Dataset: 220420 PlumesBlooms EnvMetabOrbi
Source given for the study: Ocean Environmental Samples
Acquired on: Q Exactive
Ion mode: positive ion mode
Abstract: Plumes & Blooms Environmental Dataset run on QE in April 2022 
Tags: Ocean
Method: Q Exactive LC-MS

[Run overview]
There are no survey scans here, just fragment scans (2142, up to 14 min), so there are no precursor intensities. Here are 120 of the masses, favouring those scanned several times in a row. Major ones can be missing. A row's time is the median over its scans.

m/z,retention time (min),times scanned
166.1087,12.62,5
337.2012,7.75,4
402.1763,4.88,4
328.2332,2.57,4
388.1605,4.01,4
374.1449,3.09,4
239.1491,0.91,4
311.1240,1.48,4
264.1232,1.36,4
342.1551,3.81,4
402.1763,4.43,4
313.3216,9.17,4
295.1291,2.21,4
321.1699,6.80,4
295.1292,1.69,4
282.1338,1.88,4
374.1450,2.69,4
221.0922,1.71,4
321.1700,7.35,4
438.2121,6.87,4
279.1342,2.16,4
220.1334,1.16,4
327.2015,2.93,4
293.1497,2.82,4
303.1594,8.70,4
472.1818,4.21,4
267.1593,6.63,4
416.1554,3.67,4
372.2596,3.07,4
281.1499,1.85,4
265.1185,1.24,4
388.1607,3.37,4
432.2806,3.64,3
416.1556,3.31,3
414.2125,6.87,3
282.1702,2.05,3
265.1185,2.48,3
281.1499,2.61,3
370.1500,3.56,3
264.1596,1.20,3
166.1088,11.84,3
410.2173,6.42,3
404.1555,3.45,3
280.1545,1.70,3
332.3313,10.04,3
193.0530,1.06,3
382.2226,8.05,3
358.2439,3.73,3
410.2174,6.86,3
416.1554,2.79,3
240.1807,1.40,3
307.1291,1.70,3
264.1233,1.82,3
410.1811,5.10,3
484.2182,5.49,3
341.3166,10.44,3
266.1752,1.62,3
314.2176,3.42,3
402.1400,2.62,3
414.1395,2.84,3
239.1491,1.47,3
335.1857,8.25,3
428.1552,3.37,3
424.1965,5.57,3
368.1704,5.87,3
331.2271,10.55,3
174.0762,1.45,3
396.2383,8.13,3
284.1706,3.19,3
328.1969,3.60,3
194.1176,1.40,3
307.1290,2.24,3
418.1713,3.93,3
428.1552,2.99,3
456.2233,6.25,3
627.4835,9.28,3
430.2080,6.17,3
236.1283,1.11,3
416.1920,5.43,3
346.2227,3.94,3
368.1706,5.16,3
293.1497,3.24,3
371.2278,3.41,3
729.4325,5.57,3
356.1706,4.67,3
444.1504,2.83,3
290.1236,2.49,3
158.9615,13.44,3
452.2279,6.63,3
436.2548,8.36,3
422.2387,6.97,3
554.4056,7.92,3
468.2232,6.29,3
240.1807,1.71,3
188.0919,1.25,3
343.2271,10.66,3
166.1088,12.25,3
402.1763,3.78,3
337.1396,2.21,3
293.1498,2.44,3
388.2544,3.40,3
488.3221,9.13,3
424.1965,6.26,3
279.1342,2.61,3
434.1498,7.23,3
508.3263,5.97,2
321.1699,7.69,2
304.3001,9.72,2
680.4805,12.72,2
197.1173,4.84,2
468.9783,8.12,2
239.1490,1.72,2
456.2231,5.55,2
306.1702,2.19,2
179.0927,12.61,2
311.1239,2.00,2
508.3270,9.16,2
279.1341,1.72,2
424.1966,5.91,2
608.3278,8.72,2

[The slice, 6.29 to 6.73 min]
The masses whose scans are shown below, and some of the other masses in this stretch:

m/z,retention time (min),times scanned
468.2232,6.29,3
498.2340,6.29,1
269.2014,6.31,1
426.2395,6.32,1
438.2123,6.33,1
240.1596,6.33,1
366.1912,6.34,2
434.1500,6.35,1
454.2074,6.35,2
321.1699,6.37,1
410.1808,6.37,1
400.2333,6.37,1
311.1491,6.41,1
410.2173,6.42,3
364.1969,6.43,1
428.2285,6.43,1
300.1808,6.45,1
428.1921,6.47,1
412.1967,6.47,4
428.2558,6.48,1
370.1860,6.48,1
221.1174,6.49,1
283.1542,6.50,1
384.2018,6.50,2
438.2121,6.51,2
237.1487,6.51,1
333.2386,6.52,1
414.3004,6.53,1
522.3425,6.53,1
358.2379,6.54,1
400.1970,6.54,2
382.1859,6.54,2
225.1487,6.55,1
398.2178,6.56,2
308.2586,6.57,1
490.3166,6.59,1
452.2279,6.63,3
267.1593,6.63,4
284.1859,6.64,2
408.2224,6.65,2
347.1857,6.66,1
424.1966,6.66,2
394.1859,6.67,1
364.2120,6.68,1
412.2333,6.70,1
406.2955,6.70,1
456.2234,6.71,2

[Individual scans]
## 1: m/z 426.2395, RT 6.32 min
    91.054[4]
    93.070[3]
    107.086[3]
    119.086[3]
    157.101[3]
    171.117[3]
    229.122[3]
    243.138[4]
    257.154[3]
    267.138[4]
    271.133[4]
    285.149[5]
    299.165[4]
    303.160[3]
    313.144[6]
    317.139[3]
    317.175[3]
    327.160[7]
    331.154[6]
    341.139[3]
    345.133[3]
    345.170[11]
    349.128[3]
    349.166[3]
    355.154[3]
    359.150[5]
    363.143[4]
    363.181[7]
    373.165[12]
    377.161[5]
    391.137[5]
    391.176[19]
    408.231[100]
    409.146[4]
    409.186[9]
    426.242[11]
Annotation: Formula candidates: C22H37NO5P+, score 0.64. The first would be C22H36NO5P as [M+H]+. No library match.

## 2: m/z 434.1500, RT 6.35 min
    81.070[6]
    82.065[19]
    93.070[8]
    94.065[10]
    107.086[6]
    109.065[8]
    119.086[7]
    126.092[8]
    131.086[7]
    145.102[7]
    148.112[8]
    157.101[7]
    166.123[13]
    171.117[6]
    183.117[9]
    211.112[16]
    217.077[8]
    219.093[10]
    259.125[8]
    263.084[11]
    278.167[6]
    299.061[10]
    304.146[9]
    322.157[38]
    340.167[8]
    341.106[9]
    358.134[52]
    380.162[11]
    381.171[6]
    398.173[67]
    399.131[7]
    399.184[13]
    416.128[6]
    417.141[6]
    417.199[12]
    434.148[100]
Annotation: Neutral losses: HCl to 398.173. Small ions: 166.123 C10H16NO+, 148.112 C10H14N+, 126.092 C7H12NO+, 94.065 C6H8N+, 82.065 C5H8N+. Formula: undetermined. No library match.

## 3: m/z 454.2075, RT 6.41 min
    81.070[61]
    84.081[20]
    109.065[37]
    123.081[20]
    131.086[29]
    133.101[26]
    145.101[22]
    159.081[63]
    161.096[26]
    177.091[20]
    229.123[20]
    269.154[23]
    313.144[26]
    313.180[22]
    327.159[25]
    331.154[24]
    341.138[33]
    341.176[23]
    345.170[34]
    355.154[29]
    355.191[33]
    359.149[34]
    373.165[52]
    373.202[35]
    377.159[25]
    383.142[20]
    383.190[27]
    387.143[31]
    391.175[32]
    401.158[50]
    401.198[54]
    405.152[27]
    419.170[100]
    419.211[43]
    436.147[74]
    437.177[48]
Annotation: C22H32NO9+; most likely C22H28O9 as [M+NH4]+. No structure assigned.

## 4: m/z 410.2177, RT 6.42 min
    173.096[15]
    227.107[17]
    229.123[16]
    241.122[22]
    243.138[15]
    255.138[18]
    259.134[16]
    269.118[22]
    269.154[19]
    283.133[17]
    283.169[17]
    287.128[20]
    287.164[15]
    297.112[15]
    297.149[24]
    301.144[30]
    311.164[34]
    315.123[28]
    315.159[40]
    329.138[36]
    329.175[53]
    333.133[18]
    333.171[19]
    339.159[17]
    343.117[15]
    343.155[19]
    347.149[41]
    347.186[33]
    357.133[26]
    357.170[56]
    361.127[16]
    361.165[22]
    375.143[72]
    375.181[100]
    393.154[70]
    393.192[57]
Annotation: C21H32NO7+; most likely C21H28O7 as [M+NH4]+. No structure assigned.

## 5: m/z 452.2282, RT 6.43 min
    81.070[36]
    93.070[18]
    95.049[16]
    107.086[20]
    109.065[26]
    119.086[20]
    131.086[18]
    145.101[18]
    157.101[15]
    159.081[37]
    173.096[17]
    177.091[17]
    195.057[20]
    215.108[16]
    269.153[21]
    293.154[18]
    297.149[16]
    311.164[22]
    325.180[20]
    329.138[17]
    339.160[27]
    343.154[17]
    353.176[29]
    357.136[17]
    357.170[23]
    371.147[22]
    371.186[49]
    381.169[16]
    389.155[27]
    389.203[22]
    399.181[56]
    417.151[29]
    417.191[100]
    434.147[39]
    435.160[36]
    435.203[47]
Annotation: C23H34NO8+; most likely C23H30O8 as [M+NH4]+. No structure assigned.

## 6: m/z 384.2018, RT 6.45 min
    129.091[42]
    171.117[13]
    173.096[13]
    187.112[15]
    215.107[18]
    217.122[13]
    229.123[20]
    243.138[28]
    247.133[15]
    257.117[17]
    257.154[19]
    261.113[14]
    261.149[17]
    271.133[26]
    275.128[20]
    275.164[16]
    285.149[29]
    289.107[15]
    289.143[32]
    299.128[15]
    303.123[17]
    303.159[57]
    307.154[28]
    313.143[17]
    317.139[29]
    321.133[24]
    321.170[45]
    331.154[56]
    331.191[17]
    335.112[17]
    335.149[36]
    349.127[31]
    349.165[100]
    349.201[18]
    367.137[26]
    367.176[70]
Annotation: C19H30NO7+; most likely C19H26O7 as [M+NH4]+. No structure assigned.

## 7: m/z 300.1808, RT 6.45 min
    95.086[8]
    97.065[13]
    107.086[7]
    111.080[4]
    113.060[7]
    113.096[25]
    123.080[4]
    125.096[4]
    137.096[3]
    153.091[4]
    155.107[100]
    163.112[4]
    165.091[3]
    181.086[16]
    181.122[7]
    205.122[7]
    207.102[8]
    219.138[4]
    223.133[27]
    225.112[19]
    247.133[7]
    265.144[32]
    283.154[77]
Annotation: C15H26NO5+; most likely C15H22O5 as [M+NH4]+. No structure assigned.

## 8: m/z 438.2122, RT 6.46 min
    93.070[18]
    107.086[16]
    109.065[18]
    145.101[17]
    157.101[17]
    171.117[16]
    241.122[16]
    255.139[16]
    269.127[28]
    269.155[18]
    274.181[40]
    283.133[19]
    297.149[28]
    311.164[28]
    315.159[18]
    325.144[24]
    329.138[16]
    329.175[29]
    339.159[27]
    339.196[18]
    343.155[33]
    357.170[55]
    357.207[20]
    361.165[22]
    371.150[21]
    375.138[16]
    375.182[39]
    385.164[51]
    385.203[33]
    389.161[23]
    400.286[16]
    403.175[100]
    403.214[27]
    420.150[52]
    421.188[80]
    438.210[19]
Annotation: The ion is C22H32NO8+.

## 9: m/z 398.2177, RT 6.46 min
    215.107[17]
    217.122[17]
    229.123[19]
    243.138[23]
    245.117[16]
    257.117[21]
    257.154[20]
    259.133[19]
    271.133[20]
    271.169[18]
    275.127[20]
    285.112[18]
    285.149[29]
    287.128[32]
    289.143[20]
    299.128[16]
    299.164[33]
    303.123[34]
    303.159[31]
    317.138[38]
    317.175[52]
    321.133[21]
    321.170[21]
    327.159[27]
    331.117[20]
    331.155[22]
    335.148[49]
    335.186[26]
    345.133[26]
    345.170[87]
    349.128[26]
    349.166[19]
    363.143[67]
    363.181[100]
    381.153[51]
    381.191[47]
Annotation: C20H32NO7+; most likely C20H28O7 as [M+NH4]+. No structure assigned.

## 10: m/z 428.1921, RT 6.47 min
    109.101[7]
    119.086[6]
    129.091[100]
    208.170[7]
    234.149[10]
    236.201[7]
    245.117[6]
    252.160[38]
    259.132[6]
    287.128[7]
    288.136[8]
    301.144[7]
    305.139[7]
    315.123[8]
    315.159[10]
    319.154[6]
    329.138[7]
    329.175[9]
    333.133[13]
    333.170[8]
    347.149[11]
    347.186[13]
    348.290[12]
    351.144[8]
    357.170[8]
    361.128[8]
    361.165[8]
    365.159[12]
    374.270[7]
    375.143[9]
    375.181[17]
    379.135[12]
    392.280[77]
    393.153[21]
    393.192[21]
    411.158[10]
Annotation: The ion is C20H30NO9+.

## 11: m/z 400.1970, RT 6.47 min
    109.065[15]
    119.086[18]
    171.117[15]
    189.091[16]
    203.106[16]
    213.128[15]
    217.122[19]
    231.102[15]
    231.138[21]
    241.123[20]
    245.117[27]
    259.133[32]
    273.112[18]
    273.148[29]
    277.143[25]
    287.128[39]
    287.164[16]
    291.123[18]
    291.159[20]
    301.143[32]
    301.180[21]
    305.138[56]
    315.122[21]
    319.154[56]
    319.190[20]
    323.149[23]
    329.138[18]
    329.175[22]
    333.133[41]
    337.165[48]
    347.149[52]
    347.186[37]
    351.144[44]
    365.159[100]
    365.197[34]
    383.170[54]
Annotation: C19H30NO8+; most likely C19H26O8 as [M+NH4]+. No structure assigned.

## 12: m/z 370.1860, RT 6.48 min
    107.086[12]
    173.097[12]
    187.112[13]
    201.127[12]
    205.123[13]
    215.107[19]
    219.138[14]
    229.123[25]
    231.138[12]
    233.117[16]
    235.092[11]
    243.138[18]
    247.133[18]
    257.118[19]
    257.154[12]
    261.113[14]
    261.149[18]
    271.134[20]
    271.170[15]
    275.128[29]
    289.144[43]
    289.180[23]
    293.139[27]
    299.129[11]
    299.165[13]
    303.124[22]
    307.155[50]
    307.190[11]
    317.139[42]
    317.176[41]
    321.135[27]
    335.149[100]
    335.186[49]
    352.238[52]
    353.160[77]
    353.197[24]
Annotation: C18H28NO7+; most likely C18H24O7 as [M+NH4]+. No structure assigned.

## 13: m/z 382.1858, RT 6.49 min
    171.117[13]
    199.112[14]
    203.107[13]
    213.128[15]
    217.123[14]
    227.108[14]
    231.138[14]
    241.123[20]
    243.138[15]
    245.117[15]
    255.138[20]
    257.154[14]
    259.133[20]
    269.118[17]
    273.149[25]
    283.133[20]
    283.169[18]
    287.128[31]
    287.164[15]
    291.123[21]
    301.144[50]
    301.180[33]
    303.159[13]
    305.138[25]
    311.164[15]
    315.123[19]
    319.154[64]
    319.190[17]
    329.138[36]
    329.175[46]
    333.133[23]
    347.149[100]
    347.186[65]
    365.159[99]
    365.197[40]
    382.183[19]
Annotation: C19H28NO7+; most likely C19H24O7 as [M+NH4]+. No structure assigned.

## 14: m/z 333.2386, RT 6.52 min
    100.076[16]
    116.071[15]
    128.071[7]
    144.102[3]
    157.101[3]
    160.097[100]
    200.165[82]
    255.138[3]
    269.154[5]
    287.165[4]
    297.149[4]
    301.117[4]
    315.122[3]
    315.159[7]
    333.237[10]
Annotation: Small ions: 160.097 C7H14NO3+, 128.071 C6H10NO2+, 116.071 C5H10NO2+, 100.076 C5H10NO+. Formula candidates: C16H33N2O5+, score 0.52. The first would be C16H32N2O5 as [M+H]+. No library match.

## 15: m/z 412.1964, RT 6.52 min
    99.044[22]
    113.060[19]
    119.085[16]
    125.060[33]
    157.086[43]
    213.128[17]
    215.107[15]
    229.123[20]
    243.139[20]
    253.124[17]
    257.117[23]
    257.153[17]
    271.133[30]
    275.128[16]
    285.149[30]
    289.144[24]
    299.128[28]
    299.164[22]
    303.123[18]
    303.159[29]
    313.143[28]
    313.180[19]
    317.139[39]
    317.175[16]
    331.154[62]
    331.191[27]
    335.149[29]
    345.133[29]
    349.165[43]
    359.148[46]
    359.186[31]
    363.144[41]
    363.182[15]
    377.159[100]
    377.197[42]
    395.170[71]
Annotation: C20H30NO8+; most likely C20H26O8 as [M+NH4]+. No structure assigned.

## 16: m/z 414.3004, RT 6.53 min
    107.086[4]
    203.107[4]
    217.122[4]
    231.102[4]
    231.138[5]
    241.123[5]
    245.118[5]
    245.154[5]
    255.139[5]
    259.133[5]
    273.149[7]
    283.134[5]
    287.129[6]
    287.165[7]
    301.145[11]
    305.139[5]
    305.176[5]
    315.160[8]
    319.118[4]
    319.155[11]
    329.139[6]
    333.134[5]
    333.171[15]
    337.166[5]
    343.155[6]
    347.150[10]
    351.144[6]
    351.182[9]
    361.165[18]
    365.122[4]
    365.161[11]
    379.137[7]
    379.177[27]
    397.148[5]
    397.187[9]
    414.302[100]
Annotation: Small ions: 107.086 C8H11+. Formula: undetermined. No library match.

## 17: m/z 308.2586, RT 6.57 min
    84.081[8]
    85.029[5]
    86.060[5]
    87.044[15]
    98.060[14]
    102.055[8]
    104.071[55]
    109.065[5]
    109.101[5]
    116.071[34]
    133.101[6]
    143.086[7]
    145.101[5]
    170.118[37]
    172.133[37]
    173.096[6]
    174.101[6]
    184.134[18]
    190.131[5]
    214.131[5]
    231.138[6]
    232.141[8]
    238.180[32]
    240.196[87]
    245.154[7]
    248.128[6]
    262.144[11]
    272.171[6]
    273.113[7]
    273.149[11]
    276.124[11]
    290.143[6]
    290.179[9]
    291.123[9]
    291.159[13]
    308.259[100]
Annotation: Neutral losses: C5H8 to 240.196. Ion formula probably C19H34NO2+.

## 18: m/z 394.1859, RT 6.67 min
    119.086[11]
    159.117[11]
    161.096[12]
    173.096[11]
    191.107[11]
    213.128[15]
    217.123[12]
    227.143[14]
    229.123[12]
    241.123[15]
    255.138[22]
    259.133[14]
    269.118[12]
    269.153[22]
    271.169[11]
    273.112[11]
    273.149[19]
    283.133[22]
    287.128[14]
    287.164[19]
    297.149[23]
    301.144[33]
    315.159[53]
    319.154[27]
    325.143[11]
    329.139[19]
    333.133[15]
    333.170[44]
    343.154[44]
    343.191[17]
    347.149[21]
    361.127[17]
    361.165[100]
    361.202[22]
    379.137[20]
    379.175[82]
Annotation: Neutral losses: C2H5NO2 to 319.154, C8H13NO5 to 191.107. Ion formula probably C20H28NO7+.

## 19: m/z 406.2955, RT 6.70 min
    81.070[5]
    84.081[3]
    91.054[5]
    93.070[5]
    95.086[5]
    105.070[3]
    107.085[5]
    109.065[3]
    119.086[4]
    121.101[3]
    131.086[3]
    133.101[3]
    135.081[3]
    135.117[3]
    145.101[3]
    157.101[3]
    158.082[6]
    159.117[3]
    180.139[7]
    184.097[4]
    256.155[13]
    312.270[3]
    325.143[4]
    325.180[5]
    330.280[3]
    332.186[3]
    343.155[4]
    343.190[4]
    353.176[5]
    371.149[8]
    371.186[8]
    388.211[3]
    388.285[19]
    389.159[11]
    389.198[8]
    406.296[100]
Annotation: Neutral losses: H2O to 388.285. C24H40NO4+; most likely C24H39NO4 as [M+H]+. No structure assigned.

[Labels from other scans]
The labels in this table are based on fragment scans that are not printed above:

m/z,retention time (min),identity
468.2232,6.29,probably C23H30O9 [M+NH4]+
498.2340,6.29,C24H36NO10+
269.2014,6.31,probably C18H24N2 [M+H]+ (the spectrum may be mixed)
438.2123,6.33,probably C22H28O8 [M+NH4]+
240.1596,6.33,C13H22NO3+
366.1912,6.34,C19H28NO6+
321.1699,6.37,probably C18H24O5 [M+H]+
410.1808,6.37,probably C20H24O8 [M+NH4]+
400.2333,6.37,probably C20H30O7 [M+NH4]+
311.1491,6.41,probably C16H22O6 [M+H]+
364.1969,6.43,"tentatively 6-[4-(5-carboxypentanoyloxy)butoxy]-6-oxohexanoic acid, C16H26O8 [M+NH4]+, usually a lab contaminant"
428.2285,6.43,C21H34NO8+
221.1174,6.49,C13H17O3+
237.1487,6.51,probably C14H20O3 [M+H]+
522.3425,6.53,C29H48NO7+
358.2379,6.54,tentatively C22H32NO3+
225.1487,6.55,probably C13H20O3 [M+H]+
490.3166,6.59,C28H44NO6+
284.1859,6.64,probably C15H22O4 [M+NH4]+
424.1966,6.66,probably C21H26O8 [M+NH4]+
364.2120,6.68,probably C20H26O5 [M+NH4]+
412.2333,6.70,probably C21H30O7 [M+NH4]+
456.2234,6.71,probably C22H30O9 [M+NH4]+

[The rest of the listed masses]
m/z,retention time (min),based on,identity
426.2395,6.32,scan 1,unlabelled
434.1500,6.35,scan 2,unlabelled
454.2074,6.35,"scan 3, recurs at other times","probably C22H28O9 [M+NH4]+ (perhaps background, or a peak's tail)"
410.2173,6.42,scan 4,probably C21H28O7 [M+NH4]+
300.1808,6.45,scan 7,probably C15H22O5 [M+NH4]+
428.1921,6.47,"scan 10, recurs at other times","C20H30NO9+ (perhaps background, or a peak's tail)"
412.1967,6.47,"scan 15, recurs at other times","probably C20H26O8 [M+NH4]+ (perhaps background, or a peak's tail)"
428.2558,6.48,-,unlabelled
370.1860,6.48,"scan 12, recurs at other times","probably C18H24O7 [M+NH4]+ (perhaps background, or a peak's tail)"
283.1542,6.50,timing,probably [M+H]+ of the molecule that gives 300.1808 (C15H22O5)
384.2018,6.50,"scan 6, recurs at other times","probably C19H26O7 [M+NH4]+ (perhaps background, or a peak's tail)"
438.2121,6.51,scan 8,C22H32NO8+
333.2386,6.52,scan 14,unlabelled
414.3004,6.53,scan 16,unlabelled
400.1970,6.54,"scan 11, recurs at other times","probably C19H26O8 [M+NH4]+ (perhaps background, or a peak's tail)"
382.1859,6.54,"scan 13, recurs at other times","probably C19H24O7 [M+NH4]+ (perhaps background, or a peak's tail)"
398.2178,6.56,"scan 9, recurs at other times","probably C20H28O7 [M+NH4]+ (perhaps background, or a peak's tail)"
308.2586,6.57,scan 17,tentatively C19H34NO2+
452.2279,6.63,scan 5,probably C23H30O8 [M+NH4]+
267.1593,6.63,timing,probably [M+H]+ of the molecule that gives 284.1859 (C15H22O4)
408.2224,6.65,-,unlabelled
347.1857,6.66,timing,probably [M+H]+ of the molecule that gives 364.2120 (C20H26O5)
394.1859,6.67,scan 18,tentatively C20H28NO7+
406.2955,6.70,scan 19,probably C24H39NO4 [M+H]+

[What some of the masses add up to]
- At 6.45 min, 2 masses probably come from one molecule, C15H22O5: 300.1808 [M+NH4]+ and 283.1542 [M+H]+.
- At 6.64 min, 2 masses probably come from one molecule, C15H22O4: 284.1859 [M+NH4]+ and 267.1593 [M+H]+.
- At 6.68 min, 2 masses probably come from one molecule, C20H26O5: 364.2120 [M+NH4]+ and 347.1857 [M+H]+.